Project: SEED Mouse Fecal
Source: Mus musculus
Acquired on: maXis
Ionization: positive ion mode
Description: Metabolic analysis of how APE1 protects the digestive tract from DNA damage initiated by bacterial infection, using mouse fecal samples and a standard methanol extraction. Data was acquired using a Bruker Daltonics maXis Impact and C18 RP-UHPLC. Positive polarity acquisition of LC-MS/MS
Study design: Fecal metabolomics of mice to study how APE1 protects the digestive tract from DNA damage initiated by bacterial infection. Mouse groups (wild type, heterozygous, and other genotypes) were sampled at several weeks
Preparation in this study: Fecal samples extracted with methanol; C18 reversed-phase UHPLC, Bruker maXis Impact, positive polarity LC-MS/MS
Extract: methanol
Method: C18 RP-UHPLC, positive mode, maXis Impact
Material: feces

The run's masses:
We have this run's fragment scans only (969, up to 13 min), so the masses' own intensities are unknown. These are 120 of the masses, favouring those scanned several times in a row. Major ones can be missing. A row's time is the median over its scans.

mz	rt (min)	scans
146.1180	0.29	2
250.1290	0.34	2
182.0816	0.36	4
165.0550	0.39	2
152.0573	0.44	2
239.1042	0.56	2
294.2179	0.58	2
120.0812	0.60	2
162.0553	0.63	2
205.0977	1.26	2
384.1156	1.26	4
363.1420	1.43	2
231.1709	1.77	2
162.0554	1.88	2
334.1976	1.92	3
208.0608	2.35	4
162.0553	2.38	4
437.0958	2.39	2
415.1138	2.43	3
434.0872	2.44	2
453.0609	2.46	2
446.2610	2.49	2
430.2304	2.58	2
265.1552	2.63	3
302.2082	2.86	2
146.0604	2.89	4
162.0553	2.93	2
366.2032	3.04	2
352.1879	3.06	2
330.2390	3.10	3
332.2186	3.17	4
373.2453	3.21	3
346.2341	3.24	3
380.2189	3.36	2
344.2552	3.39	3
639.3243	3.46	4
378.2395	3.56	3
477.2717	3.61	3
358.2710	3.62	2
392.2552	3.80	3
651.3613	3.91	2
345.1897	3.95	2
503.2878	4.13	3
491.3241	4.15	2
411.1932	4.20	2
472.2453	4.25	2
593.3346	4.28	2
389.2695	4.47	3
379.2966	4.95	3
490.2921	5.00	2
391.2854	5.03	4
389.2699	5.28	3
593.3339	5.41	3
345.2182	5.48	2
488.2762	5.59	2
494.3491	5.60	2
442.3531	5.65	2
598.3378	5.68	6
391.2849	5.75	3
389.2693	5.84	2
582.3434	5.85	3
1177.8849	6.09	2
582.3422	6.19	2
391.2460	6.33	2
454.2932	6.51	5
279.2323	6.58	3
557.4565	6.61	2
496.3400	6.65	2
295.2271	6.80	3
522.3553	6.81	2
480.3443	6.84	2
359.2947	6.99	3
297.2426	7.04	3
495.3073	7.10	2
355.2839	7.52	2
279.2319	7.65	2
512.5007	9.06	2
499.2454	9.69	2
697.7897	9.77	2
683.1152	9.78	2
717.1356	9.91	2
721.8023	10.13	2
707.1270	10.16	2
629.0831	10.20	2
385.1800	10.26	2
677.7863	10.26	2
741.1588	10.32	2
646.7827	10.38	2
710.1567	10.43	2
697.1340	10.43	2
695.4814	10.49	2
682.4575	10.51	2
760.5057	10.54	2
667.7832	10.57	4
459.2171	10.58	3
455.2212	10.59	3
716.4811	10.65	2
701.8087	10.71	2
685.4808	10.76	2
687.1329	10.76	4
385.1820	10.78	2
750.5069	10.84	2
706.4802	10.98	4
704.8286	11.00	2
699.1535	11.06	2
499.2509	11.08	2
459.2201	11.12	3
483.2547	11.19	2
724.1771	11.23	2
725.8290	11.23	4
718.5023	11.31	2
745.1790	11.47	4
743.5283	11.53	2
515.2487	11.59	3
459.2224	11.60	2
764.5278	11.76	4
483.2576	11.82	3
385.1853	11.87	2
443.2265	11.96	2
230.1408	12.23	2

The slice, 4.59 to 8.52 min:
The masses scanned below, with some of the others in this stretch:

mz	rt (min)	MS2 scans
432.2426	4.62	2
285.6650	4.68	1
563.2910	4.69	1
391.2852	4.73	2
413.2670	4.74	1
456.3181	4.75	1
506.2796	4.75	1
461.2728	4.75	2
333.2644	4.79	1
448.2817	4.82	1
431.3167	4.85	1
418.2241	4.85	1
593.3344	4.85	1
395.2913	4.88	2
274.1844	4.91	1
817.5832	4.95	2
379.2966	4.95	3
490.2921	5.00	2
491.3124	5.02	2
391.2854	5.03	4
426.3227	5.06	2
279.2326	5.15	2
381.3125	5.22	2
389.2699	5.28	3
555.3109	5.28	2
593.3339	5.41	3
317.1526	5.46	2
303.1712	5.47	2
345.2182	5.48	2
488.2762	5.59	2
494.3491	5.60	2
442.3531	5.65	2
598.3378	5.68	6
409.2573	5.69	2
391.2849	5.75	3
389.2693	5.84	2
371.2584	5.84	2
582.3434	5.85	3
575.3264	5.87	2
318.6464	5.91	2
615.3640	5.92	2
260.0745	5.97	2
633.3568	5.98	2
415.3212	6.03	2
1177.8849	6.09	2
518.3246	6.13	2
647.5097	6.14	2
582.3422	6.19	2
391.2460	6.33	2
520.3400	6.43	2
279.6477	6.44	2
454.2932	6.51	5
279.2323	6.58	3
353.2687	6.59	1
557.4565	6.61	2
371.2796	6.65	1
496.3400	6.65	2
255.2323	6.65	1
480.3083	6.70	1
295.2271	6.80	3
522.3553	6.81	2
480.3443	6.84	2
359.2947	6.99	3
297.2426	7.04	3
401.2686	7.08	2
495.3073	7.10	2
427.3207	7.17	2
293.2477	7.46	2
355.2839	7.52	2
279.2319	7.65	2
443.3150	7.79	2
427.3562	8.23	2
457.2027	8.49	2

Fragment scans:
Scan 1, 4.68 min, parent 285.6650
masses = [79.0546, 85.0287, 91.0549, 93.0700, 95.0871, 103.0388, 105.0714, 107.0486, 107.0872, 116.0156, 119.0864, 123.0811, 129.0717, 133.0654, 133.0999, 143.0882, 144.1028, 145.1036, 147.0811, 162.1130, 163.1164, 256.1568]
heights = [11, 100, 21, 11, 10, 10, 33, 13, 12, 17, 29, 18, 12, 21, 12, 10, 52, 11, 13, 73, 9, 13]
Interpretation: Low-mass fragments fit 85.0287 C4H5O2+, 79.0546 C6H7+. Formula: undetermined. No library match.

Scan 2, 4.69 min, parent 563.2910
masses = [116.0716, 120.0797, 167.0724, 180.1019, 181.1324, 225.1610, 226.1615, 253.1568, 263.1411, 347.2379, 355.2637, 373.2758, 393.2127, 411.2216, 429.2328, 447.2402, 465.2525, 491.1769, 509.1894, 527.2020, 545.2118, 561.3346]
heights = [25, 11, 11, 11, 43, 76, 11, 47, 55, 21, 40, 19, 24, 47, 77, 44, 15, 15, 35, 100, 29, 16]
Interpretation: Low-mass fragments fit 116.0716 C5H10NO2+. Formula: undetermined. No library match.

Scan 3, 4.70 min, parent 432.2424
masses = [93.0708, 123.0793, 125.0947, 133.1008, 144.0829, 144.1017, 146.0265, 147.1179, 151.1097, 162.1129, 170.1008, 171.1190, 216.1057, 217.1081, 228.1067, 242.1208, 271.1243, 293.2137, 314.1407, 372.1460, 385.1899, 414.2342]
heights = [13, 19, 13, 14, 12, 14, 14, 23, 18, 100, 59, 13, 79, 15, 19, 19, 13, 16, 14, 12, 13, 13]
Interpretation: Tentative composition C21H38NO6S+. A better scan would help confirm this. Estimated probability 0.63.
Peak formulas, by exact mass: m/z 414.2342 C21H36NO5S+ loss of H2O; m/z 293.2137 C15H33O3S+; m/z 271.1243 C13H21NO3S+•; m/z 242.1208 C12H20NO2S+; m/z 228.1067 C11H18NO2S+; m/z 216.1057 C10H18NO2S+; m/z 170.1008 C9H16NS+; m/z 162.1129 C7H16NO3+; m/z 147.1179 C11H15+; m/z 146.0265 C5H8NO2S+; m/z 144.1017 C7H14NO2+; m/z 133.1008 C10H13+; m/z 93.0708 C7H9+

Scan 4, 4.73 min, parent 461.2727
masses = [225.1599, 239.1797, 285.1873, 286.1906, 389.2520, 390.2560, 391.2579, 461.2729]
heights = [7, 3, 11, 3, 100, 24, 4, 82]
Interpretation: Ion C21H42NaO9+, likely [M+Na]+ of C21H42O9; structure open. A better scan would help confirm this. Estimated probability 0.73.
Chance of each structure for C21H42O9 [M+Na]+: CC(O)COC(C)COC(C)COC(C)COC(C)COC(C)COCCC(=O)O 17%; CC(O)COC(C)COC(C)COC(C)COC(C)COC(C)COC(C)C(=O)O (in silico) 8%; other 75%

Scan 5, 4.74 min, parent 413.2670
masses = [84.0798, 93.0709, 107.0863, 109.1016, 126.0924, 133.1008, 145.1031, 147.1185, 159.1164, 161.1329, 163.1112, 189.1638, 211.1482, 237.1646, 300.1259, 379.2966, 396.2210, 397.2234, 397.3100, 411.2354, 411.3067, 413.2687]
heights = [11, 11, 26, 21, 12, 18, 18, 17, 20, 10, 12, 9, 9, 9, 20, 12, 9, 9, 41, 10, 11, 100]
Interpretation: Low-mass fragments fit 161.1329 C12H17+, 159.1164 C12H15+, 133.1008 C10H13+, 126.0924 C7H12NO+, 109.1016 C8H13+, 107.0863 C8H11+, 93.0709 C7H9+. Formula: undetermined. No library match.

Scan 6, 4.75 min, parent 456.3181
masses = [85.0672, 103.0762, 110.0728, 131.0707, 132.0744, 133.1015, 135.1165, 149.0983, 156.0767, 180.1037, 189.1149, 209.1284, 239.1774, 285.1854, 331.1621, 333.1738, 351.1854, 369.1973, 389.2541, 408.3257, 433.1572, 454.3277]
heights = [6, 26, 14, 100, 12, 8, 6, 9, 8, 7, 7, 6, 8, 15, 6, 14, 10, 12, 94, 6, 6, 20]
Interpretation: Comes out with scan 4, and together they fit one molecule, C21H42O9, as [M+Na]+ there and [M+NH4]+ here. Without that clue: Low-mass fragments fit 156.0767 C6H10N3O2+, 135.1165 C10H15+, 133.1015 C10H13+, 103.0762 C5H11O2+. Formula: undetermined. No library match.

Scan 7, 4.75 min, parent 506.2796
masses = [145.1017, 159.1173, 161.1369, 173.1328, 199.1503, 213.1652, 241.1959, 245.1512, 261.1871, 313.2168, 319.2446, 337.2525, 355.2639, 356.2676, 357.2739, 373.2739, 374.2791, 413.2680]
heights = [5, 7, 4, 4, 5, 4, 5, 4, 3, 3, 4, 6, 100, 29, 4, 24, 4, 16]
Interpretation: Tentative composition C24H44NO8S+. This ion alone may not settle the call.

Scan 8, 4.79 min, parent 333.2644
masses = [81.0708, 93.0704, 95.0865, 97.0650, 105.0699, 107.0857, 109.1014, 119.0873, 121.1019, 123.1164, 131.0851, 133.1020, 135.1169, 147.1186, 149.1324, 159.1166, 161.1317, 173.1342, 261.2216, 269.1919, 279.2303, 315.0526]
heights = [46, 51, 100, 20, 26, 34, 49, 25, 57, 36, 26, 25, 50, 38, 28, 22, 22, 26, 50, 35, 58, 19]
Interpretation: [M+H]+ of C18H36O5; a weak lead is 9,10,11-trihydroxyoctadecanoic acid, CCCCCCCC(O)C(O)C(O)CCCCCCCC(=O)O or something close to it. Estimated probability 0.57.
Peak formulas, by exact mass: m/z 261.2216 C18H29O+; m/z 159.1166 C12H15+; m/z 149.1324 C11H17+; m/z 135.1169 C10H15+; m/z 133.1020 C10H13+; m/z 131.0851 C10H11+; m/z 123.1164 C9H15+; m/z 121.1019 C9H13+; m/z 109.1014 C8H13+; m/z 107.0857 C8H11+; m/z 105.0699 C8H9+; m/z 97.0650 C6H9O+; m/z 95.0865 C7H11+; m/z 93.0704 C7H9+; m/z 81.0708 C6H9+

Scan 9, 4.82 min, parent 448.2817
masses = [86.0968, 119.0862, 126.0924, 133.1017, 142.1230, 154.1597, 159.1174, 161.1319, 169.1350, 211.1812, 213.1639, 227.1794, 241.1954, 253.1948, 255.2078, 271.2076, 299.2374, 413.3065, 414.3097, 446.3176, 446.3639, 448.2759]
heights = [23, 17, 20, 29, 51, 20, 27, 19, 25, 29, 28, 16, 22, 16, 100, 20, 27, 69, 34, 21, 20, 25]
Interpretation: Low-mass fragments fit 169.1350 C9H17N2O+, 159.1174 C12H15+, 154.1597 C10H20N+, 133.1017 C10H13+, 126.0924 C7H12NO+, 119.0862 C9H11+, 86.0968 C5H12N+. Formula: undetermined. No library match.

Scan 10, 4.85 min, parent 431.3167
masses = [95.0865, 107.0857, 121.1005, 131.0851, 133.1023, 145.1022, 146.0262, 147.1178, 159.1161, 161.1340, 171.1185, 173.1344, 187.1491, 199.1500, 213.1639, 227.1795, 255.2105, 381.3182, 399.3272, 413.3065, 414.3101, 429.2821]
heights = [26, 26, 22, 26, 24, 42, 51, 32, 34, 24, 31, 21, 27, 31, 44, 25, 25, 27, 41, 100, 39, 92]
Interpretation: Ion C27H43O4+, likely [M+H-2H2O]+ of C27H46O6; structure open. Estimated probability 0.83.
Peak formulas, by exact mass: m/z 413.3065 C27H41O3+ loss of H2O; m/z 255.2105 C19H27+; m/z 227.1795 C17H23+; m/z 213.1639 C16H21+; m/z 187.1491 C14H19+; m/z 147.1178 C11H15+; m/z 145.1022 C11H13+; m/z 133.1023 C10H13+; m/z 131.0851 C10H11+; m/z 121.1005 C9H13+; m/z 107.0857 C8H11+; m/z 95.0865 C7H11+

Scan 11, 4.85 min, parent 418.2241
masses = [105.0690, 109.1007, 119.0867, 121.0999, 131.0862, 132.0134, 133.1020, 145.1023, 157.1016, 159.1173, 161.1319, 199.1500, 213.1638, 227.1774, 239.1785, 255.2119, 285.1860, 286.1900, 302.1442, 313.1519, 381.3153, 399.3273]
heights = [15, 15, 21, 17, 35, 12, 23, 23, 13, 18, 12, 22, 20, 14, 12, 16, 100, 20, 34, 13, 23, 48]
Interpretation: Tentative composition C23H32NO6+. A better scan would help confirm this. Estimated probability 0.79.
Peak formulas, by exact mass: m/z 313.1519 C15H23NO6+•; m/z 285.1860 C19H25O2+; m/z 255.2119 C19H27+; m/z 213.1638 C16H21+; m/z 161.1319 C12H17+; m/z 159.1173 C12H15+; m/z 157.1016 C12H13+; m/z 145.1023 C11H13+; m/z 133.1020 C10H13+; m/z 131.0862 C10H11+; m/z 119.0867 C9H11+; m/z 109.1007 C8H13+

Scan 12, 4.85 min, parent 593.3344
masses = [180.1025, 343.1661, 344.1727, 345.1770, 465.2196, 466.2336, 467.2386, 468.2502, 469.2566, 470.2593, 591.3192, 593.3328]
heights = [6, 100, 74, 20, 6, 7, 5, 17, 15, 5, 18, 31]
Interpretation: Ion C33H45N4O6+, likely [M+H]+ of C33H44N4O6; structure open. Estimated probability 0.87.
Peak formulas, by exact mass: m/z 593.3328 C33H45N4O6+ precursor; m/z 469.2566 C26H35N3O5+•; m/z 468.2502 C26H34N3O5+; m/z 466.2336 C26H32N3O5+; m/z 465.2196 C30H29N2O3+; m/z 344.1727 C19H24N2O4+•; m/z 343.1661 C19H23N2O4+; m/z 180.1025 C10H14NO2+
Chance of each structure for C33H44N4O6 [M+H]+: CCC1=C(C)C(=O)NC1CC1=NC(=Cc2[nH]c(CC3NC(=O)C(CC)C3C)c(C)c2CCC(=O)O)C(CCC(=O)O)=C1C (in silico) 12%; CCC=C(C)C(Cc1[nH]c(C=C2N=C(CC3NC(=O)C(C)=C3CC)C(C)=C2CCC(=O)O)c(CCC(=O)O)c1C)NC=O 4%; other 84%

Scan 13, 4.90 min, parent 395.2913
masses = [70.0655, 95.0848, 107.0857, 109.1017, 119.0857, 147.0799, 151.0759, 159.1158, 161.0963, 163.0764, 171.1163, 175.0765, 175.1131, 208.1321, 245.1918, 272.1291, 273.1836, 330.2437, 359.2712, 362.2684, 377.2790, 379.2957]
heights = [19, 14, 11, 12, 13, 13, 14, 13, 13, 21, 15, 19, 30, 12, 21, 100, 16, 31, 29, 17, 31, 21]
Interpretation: Tentative composition C22H39N2O4+. A better scan would help confirm this. Estimated probability 0.86.
Peak formulas, by exact mass: m/z 377.2790 C22H37N2O3+ loss of H2O; m/z 359.2712 C22H35N2O2+ loss of 2 H2O; m/z 330.2437 C21H32NO2+; m/z 245.1918 C17H25O+; m/z 175.1131 C12H15O+; m/z 175.0765 C11H11O2+; m/z 171.1163 C13H15+; m/z 163.0764 C10H11O2+; m/z 161.0963 C11H13O+; m/z 151.0759 C9H11O2+; m/z 147.0799 C10H11O+; m/z 119.0857 C9H11+; m/z 109.1017 C8H13+; m/z 107.0857 C8H11+; m/z 95.0848 C7H11+; m/z 70.0655 C4H8N+

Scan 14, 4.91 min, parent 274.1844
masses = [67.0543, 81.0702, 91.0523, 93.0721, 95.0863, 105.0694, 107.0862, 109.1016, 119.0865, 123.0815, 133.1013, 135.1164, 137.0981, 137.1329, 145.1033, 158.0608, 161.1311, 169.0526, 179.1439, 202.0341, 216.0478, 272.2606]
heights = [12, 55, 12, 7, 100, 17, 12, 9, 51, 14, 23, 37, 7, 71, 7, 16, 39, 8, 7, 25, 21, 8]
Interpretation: Tentative composition C14H28NO2S+. Estimated probability 0.71.
Peak formulas, by exact mass: m/z 179.1439 C12H19O+; m/z 137.1329 C10H17+; m/z 135.1164 C10H15+; m/z 133.1013 C10H13+; m/z 123.0815 C8H11O+; m/z 119.0865 C9H11+; m/z 109.1016 C8H13+; m/z 107.0862 C8H11+; m/z 105.0694 C8H9+; m/z 95.0863 C7H11+; m/z 81.0702 C6H9+; m/z 67.0543 C5H7+

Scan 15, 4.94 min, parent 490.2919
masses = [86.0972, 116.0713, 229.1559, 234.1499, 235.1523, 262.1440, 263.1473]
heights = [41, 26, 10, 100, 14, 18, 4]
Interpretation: Low-mass fragments fit 116.0713 C5H10NO2+, 86.0972 C5H12N+. Formula candidates: C26H40N3O6+, score 0.13. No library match.

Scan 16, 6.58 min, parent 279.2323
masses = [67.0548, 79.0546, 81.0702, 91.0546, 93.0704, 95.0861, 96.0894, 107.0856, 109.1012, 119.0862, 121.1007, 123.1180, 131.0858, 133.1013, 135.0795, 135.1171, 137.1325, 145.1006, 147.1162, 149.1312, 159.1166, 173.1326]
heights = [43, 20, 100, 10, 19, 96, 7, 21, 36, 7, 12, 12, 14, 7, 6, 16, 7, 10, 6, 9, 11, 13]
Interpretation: Ion formula C18H31O2+; adduct and structure open. Estimated probability 1.00. Likely class: Fatty Acyls.
Peak formulas, by exact mass: m/z 147.1162 C11H15+; m/z 145.1006 C11H13+; m/z 137.1325 C10H17+; m/z 135.1171 C10H15+; m/z 133.1013 C10H13+; m/z 131.0858 C10H11+; m/z 123.1180 C9H15+; m/z 121.1007 C9H13+; m/z 119.0862 C9H11+; m/z 109.1012 C8H13+; m/z 107.0856 C8H11+; m/z 95.0861 C7H11+; m/z 93.0704 C7H9+; m/z 91.0546 C7H7+; m/z 81.0702 C6H9+; m/z 79.0546 C6H7+; m/z 67.0548 C5H7+

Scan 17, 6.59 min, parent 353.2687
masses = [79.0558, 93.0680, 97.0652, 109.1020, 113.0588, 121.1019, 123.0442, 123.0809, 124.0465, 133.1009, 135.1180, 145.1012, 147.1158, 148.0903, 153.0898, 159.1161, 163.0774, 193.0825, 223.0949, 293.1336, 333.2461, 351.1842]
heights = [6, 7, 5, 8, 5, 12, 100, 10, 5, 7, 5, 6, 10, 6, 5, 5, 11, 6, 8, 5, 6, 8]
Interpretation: Ion formula C21H37O4+; adduct and structure open. This ion alone may not settle the call. Estimated probability 0.94.
Peak formulas, by exact mass: m/z 145.1012 C11H13+; m/z 135.1180 C10H15+; m/z 133.1009 C10H13+; m/z 123.0809 C8H11O+; m/z 123.0442 C7H7O2+; m/z 121.1019 C9H13+; m/z 109.1020 C8H13+; m/z 97.0652 C6H9O+

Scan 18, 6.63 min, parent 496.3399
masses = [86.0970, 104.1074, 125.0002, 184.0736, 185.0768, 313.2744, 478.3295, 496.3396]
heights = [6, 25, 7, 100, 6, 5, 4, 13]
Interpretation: lysophosphatidylcholine; LPC 16:0; C24H50NO7P; [M+H]+. Branching and the place of the chain on the backbone are not determined.
Peak formulas, by exact mass: m/z 496.3396 C24H51NO7P+ precursor; m/z 478.3295 C24H49NO6P+ loss of H2O; m/z 313.2744 C19H37O3+; m/z 184.0736 C5H15NO4P+; m/z 125.0002 C2H6O4P+; m/z 104.1074 C5H14NO+; m/z 86.0970 C5H12N+

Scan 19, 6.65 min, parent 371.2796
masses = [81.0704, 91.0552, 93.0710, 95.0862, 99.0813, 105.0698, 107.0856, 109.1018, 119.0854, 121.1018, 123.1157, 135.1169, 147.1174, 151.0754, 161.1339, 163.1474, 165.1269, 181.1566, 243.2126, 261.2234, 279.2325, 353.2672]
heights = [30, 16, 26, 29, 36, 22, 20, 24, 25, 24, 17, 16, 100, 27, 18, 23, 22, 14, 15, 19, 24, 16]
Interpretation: A weak lead: MG 18:2;O, C21H38O5, [M+H]+. Estimated probability 0.69.
Peak formulas, by exact mass: m/z 279.2325 C18H31O2+ loss of C3H8O3; m/z 261.2234 C18H29O+; m/z 243.2126 C18H27+; m/z 165.1269 C11H17O+; m/z 151.0754 C9H11O2+; m/z 147.1174 C11H15+; m/z 135.1169 C10H15+; m/z 121.1018 C9H13+; m/z 119.0854 C9H11+; m/z 109.1018 C8H13+; m/z 107.0856 C8H11+; m/z 105.0698 C8H9+; m/z 99.0813 C6H11O+; m/z 95.0862 C7H11+; m/z 93.0710 C7H9+; m/z 91.0552 C7H7+; m/z 81.0704 C6H9+

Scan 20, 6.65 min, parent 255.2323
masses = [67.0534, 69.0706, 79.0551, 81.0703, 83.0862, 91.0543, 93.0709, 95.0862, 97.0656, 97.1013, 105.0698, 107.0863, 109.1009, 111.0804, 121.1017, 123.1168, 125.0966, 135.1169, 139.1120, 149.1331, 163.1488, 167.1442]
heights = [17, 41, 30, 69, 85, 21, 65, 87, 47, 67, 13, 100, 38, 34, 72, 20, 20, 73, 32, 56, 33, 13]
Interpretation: Ion formula C16H31O2+; adduct and structure open. Estimated probability 1.00. Likely class: Fatty Acyls.
Peak formulas, by exact mass: m/z 167.1442 C11H19O+ loss of C5H12O; m/z 139.1120 C9H15O+; m/z 135.1169 C10H15+; m/z 125.0966 C8H13O+; m/z 123.1168 C9H15+; m/z 121.1017 C9H13+; m/z 111.0804 C7H11O+; m/z 109.1009 C8H13+; m/z 107.0863 C8H11+; m/z 105.0698 C8H9+; m/z 97.1013 C7H13+; m/z 97.0656 C6H9O+; m/z 95.0862 C7H11+; m/z 93.0709 C7H9+; m/z 91.0543 C7H7+; m/z 83.0862 C6H11+; m/z 81.0703 C6H9+; m/z 79.0551 C6H7+; m/z 69.0706 C5H9+; m/z 67.0534 C5H7+

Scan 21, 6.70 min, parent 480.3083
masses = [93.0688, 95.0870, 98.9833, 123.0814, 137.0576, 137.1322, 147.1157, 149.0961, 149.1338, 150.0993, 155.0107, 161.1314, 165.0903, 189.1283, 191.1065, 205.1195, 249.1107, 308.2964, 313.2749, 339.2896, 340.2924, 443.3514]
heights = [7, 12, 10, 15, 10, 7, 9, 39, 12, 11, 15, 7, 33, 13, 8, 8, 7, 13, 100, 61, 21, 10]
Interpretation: Fragments are those of a lysophosphatidylethanolamine. Mass fits LPE 18:1, C23H46NO7P, as [M+H]+. The chain is known only by its carbons and double bonds.
Peak formulas, by exact mass: m/z 339.2896 C21H39O3+; m/z 313.2749 C19H37O3+; m/z 308.2964 C20H38NO+; m/z 191.1065 C12H15O2+; m/z 189.1283 C13H17O+; m/z 155.0107 C3H8O5P+; m/z 149.1338 C11H17+; m/z 149.0961 C10H13O+; m/z 137.1322 C10H17+; m/z 123.0814 C8H11O+

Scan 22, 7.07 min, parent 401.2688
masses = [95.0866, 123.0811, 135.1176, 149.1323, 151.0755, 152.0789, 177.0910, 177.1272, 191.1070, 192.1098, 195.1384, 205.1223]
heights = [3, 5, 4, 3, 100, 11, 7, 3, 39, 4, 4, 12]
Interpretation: [M+H]+ of C25H36O4; best candidate, uncertain: 11'-carboxy-gamma-tocotrienol, CC(=CCCC1(C)CCc2cc(O)c(C)c(C)c2O1)CCC=C(C)CCC(=O)O. Estimated probability 0.58.
Peak formulas, by exact mass: m/z 205.1223 C13H17O2+; m/z 191.1070 C12H15O2+; m/z 177.0910 C11H13O2+; m/z 151.0755 C9H11O2+; m/z 135.1176 C10H15+; m/z 123.0811 C8H11O+
Chance of each structure for C25H36O4 [M+H]+: 11'-carboxy-gamma-tocotrienol, CC(=CCCC1(C)CCc2cc(O)c(C)c(C)c2O1)CCC=C(C)CCC(=O)O 58%; other 42%

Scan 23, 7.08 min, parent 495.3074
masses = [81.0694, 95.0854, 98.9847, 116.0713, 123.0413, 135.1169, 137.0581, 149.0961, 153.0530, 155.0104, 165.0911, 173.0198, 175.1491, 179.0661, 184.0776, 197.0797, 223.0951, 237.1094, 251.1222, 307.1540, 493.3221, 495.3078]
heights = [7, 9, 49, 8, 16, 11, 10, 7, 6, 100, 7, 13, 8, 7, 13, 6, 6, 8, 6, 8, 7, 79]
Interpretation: A weak lead: LPG O-18:2, C24H47O8P, [M+H]+. Estimated probability 0.55.
Peak formulas, by exact mass: m/z 495.3078 C24H48O8P+ precursor; m/z 175.1491 C13H19+; m/z 165.0911 C10H13O2+; m/z 155.0104 C3H8O5P+; m/z 149.0961 C10H13O+; m/z 135.1169 C10H15+; m/z 98.9847 H4O4P+; m/z 95.0854 C7H11+; m/z 81.0694 C6H9+

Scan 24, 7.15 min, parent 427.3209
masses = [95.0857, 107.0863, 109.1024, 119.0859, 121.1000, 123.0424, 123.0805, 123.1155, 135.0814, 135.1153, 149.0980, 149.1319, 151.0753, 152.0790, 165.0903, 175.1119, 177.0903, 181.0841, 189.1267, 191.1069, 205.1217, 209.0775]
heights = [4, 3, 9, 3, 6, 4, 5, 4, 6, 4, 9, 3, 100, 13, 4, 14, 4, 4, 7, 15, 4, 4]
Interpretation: Ion formula C28H43O3+; adduct and structure open. A better scan would help confirm this. Estimated probability 0.94.
Peak formulas, by exact mass: m/z 191.1069 C12H15O2+; m/z 189.1267 C13H17O+; m/z 175.1119 C12H15O+; m/z 151.0753 C9H11O2+; m/z 135.0814 C9H11O+; m/z 123.0805 C8H11O+; m/z 109.1024 C8H13+; m/z 95.0857 C7H11+

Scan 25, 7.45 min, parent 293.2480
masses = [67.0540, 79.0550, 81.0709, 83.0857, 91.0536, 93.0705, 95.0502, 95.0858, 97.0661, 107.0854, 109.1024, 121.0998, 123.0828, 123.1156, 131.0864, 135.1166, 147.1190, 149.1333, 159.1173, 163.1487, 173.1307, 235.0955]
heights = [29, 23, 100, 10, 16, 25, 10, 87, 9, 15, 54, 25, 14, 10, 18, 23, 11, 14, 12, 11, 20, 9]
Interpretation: A weak lead: FA 18:3 methyl ester, C19H32O2, [M+H]+. Estimated probability 0.82.
Peak formulas, by exact mass: m/z 163.1487 C12H19+; m/z 159.1173 C12H15+; m/z 149.1333 C11H17+; m/z 135.1166 C10H15+; m/z 131.0864 C10H11+; m/z 109.1024 C8H13+; m/z 107.0854 C8H11+; m/z 95.0858 C7H11+; m/z 95.0502 C6H7O+; m/z 93.0705 C7H9+; m/z 91.0536 C7H7+; m/z 83.0857 C6H11+; m/z 81.0709 C6H9+; m/z 79.0550 C6H7+; m/z 67.0540 C5H7+

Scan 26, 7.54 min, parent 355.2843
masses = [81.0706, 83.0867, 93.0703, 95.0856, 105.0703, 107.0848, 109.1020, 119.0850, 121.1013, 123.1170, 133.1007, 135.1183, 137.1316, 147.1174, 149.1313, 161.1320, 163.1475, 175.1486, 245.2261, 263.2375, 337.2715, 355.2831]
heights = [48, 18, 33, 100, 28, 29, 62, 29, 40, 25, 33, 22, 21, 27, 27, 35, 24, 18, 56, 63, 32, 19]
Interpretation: Ion C21H39O4+, likely [M+H]+ of C21H38O4; structure open. Estimated probability 0.95.
Peak formulas, by exact mass: m/z 355.2831 C21H39O4+ precursor; m/z 263.2375 C18H31O+ loss of C3H8O3; m/z 245.2261 C18H29+; m/z 175.1486 C13H19+; m/z 163.1475 C12H19+; m/z 161.1320 C12H17+; m/z 147.1174 C11H15+; m/z 133.1007 C10H13+; m/z 123.1170 C9H15+; m/z 121.1013 C9H13+; m/z 119.0850 C9H11+; m/z 109.1020 C8H13+; m/z 107.0848 C8H11+; m/z 105.0703 C8H9+; m/z 95.0856 C7H11+; m/z 93.0703 C7H9+; m/z 83.0867 C6H11+; m/z 81.0706 C6H9+

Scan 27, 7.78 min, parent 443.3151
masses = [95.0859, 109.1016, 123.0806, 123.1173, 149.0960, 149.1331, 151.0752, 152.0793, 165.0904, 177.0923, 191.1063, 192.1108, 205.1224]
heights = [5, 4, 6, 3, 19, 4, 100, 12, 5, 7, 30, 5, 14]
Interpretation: [M+H]+ of C28H42O4; a weak lead is CC(=CCCC1(C)CCc2c(C)c(O)cc(C)c2O1)CCC=C(C)CCCC(C)C(=O)O or something close to it. Estimated probability 0.52.
Peak formulas, by exact mass: m/z 205.1224 C13H17O2+; m/z 191.1063 C12H15O2+; m/z 177.0923 C11H13O2+; m/z 165.0904 C10H13O2+; m/z 151.0752 C9H11O2+; m/z 149.0960 C10H13O+; m/z 123.0806 C8H11O+; m/z 95.0859 C7H11+
Chance of each structure for C28H42O4 [M+H]+: CC(=CCCC1(C)CCc2c(C)c(O)cc(C)c2O1)CCC=C(C)CCCC(C)C(=O)O 8%; COc1cc(C)c2c(c1)CCC(C)(CCC=C(C)CCC=C(C)CCCC(C)C(=O)O)O2 8%; CC(=CCCC1(C)CCc2cc(O)c(C)c(C)c2O1)CCC=C(C)CCCC(C)C(=O)O (in silico) 7%; COC(=O)C(C)CCCC(C)=CCCC(C)=CCCC1(C)CCc2cc(O)cc(C)c2O1 4%; other 73%

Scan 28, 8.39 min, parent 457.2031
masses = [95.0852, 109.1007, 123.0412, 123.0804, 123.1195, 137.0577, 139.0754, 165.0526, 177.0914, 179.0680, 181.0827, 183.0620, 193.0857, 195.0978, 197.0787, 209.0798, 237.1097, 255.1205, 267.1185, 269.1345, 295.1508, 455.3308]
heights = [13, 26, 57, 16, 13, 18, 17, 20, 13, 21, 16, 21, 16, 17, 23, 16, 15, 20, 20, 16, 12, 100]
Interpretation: Precursor loses C6H10O5 to 295.1508. Low-mass fragments fit 109.1007 C8H13+, 95.0852 C7H11+. Formula: undetermined. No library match.

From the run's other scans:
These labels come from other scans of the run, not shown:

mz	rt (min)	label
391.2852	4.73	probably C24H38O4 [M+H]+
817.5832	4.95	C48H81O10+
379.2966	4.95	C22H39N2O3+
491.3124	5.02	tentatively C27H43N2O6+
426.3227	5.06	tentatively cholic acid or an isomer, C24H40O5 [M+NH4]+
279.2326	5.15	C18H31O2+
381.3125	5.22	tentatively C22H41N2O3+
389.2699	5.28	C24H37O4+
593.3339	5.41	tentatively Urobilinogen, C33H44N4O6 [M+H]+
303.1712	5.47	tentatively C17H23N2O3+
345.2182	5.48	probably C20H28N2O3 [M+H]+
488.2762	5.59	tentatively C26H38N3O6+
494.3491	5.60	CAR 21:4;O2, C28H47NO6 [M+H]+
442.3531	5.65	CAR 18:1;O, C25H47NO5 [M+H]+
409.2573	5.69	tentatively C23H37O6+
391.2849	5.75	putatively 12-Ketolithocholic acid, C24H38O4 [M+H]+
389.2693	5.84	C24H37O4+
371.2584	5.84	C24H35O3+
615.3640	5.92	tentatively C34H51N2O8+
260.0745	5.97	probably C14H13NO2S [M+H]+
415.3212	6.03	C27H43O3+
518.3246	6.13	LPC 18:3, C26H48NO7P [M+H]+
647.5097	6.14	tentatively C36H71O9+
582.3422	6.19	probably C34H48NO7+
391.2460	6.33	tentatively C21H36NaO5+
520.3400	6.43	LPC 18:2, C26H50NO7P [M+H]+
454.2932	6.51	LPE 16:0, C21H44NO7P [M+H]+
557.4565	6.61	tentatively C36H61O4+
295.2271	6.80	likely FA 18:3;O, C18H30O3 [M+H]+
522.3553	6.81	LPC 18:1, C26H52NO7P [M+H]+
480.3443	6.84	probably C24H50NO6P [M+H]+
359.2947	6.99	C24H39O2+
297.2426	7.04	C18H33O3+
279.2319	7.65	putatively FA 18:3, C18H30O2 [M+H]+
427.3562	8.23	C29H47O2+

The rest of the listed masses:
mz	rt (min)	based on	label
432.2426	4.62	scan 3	tentatively C21H38NO6S+
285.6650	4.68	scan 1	unlabelled
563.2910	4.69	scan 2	unlabelled
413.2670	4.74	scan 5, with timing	probably [M+Na]+ of the molecule that gives 391.2852 (C24H38O4)
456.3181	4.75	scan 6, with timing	probably [M+NH4]+ of the molecule that gives 461.2728 (C21H42O9)
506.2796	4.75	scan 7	tentatively C24H44NO8S+
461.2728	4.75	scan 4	probably C21H42O9 [M+Na]+
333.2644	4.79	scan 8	tentatively 9,10,11-trihydroxyoctadecanoic acid or an isomer, C18H36O5 [M+H]+
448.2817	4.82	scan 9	unlabelled
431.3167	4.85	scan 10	probably C27H46O6 [M+H-2H2O]+
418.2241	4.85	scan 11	tentatively C23H32NO6+
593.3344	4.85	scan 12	probably C33H44N4O6 [M+H]+
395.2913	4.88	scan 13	tentatively C22H39N2O4+
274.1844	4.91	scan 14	tentatively C14H28NO2S+
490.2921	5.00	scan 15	unlabelled
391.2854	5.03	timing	probably [M+H-H2O]+ of the molecule that gives 426.3227 (tentatively cholic acid or an isomer)
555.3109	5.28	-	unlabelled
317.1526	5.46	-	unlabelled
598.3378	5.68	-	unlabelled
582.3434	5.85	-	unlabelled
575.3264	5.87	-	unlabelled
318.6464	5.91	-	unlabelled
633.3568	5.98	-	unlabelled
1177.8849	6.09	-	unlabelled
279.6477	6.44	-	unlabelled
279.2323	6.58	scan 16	C18H31O2+
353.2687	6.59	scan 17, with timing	probably [M+H-H2O]+ of the molecule that gives 371.2796 (tentatively MG 18:2;O)
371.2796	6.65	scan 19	tentatively MG 18:2;O, C21H38O5 [M+H]+
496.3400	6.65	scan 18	LPC 16:0, C24H50NO7P [M+H]+
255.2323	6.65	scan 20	C16H31O2+
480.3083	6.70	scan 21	LPE 18:1, C23H46NO7P [M+H]+
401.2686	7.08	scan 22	tentatively 11'-carboxy-gamma-tocotrienol, C25H36O4 [M+H]+
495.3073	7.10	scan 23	tentatively LPG O-18:2, C24H47O8P [M+H]+
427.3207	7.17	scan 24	probably C28H43O3+
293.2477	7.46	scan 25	tentatively FA 18:3 methyl ester, C19H32O2 [M+H]+
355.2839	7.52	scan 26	probably C21H38O4 [M+H]+
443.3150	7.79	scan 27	tentatively CC(=CCCC1(C)CCc2c(C)c(O)cc(C)c2O1)CCC=C(C)CCCC(C)C(=O)O or an isomer, C28H42O4 [M+H]+
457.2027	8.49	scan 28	unlabelled

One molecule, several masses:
- At 4.73 min, 2 masses probably come from one molecule, C24H38O4: 391.2852 [M+H]+ and 413.2670 [M+Na]+.
- At 4.75 min, 2 masses probably come from one molecule, C21H42O9: 461.2728 [M+Na]+ and 456.3181 [M+NH4]+.
- At 5.06 min, 2 masses probably come from one molecule, tentatively cholic acid or an isomer (C24H40O5): 426.3227 [M+NH4]+ and 391.2854 [M+H-H2O]+.
- At 6.65 min, 2 masses probably come from one molecule, tentatively MG 18:2;O (C21H38O5): 371.2796 [M+H]+ and 353.2687 [M+H-H2O]+.